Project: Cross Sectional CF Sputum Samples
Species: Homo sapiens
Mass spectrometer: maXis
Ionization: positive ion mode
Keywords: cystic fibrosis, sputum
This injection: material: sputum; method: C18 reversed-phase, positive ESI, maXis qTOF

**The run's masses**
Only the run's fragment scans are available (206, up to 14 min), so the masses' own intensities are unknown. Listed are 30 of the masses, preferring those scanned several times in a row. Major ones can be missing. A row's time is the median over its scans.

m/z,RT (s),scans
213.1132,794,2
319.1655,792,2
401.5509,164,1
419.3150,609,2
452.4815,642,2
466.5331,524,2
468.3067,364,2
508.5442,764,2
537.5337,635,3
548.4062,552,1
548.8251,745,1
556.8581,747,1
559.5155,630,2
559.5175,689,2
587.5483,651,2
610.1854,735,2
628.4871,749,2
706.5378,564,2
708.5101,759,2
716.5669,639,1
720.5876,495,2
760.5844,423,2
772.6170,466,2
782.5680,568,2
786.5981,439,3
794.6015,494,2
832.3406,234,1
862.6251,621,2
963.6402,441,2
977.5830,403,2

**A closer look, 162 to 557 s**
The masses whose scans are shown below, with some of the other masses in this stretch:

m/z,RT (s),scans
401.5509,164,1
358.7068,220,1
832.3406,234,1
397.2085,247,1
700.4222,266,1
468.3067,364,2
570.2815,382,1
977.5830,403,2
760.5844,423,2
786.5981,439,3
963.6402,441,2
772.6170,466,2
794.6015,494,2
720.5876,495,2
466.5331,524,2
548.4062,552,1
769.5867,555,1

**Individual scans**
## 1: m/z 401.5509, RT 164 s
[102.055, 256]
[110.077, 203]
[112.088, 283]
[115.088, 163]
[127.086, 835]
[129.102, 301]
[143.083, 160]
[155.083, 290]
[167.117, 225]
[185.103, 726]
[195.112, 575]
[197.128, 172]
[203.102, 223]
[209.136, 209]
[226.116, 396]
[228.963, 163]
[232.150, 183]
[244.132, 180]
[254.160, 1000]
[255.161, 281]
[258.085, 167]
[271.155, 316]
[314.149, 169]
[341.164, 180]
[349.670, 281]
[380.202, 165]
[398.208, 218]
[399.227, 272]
Low-mass fragments fit 115.088 C5H11N2O+, 102.055 C4H8NO2+.

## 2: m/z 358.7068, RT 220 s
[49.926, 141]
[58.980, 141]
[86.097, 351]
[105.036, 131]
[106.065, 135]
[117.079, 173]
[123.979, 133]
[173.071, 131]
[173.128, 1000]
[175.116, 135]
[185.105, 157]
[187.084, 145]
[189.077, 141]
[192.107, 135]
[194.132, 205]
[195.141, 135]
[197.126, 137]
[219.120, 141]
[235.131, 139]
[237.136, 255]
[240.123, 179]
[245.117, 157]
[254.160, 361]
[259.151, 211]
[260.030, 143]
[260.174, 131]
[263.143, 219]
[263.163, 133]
Low-mass fragments fit 106.065 C7H8N+, 86.097 C5H12N+. Often a marker: 86.097 (leucine or isoleucine immonium); isomers are possible.

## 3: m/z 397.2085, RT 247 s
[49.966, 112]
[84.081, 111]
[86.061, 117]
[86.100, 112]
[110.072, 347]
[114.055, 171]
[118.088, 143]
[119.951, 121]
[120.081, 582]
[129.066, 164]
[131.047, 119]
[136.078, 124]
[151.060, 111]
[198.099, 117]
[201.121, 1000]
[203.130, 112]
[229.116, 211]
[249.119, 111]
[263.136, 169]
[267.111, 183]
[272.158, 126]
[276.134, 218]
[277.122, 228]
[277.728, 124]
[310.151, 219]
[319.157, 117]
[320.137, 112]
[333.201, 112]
Low-mass fragments fit 129.066 C5H9N2O2+, 120.081 C8H10N+, 114.055 C5H8NO2+, 86.061 C4H8NO+, 84.081 C5H10N+. Often a marker: 120.081 (phenylalanine immonium); isomers are possible.

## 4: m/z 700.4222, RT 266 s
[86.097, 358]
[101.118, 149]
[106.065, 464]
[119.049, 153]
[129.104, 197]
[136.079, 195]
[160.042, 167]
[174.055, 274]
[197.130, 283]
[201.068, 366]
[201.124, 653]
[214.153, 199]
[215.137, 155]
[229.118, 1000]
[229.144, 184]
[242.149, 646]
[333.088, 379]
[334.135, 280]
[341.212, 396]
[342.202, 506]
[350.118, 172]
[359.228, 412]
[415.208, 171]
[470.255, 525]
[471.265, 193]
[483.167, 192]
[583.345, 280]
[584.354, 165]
Tentative composition C32H58N7O10+. A better scan would help confirm this.
Annotated peaks: 471.265: C18H39N4O10+; 470.255: C16H36N7O9+; 415.208: C19H31N2O8+; 359.228: C16H31N4O5+; 242.149: C11H20N3O3+; 229.118: C10H17N2O4+; 201.124: C9H17N2O3+; 201.068: C16H9+; 197.130: C10H17N2O2+; 174.055: C10H8NO2+; 119.049: C8H7O+; 106.065: C7H8N+; 86.097: C5H12N+

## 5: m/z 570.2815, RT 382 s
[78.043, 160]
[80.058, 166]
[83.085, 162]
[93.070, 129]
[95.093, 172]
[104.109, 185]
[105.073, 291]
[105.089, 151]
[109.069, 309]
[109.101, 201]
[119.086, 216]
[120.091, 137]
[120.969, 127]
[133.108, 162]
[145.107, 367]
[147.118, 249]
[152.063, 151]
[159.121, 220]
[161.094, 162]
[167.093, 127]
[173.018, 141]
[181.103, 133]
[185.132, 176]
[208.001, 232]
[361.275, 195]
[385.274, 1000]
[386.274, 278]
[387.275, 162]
Tentative composition C28H45NO9P+. A better scan would help confirm this.
Annotated peaks: 387.275: C21H39O6+ (C7H6NO3P lost); 385.274: C25H37O3+ (C3H8NO6P lost); 361.275: C23H37O3+; 208.001: C5H7NO6P+; 185.132: C14H17+; 167.093: C9H13NO2+•; 120.969: C2H2O4P+; 119.086: C9H11+; 109.101: C8H13+; 93.070: C7H9+; 83.085: C6H11+

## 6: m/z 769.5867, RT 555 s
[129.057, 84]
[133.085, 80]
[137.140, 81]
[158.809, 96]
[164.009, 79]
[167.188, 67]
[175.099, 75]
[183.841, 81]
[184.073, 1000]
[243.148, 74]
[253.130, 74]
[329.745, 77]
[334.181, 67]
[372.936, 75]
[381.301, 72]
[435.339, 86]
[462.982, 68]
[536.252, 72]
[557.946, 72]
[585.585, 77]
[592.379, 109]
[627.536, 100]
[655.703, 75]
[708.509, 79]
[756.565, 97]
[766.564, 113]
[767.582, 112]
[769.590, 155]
Tentatively the lipid SM 38:4;O3 (C43H81N2O7P, [M+H]+).
Annotated peaks: 769.590: C43H82N2O7P+ (precursor); 334.181: C22H24NO2+; 253.130: C9H22N2O4P+; 164.009: C4H7NO4P+

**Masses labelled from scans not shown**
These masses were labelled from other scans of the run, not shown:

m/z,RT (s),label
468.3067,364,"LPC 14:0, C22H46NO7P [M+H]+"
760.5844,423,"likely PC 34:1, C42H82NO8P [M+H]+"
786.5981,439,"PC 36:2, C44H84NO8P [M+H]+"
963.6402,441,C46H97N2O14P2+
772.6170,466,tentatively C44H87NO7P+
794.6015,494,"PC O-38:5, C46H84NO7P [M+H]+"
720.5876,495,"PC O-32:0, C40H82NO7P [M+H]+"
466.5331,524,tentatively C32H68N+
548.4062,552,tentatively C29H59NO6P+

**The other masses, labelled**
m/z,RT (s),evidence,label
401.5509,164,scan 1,not assigned
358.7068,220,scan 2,not assigned
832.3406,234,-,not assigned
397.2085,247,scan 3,not assigned
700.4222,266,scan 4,tentatively C32H58N7O10+
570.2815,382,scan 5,tentatively C28H45NO9P+
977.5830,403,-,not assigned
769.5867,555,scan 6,"tentatively SM 38:4;O3, C43H81N2O7P [M+H]+"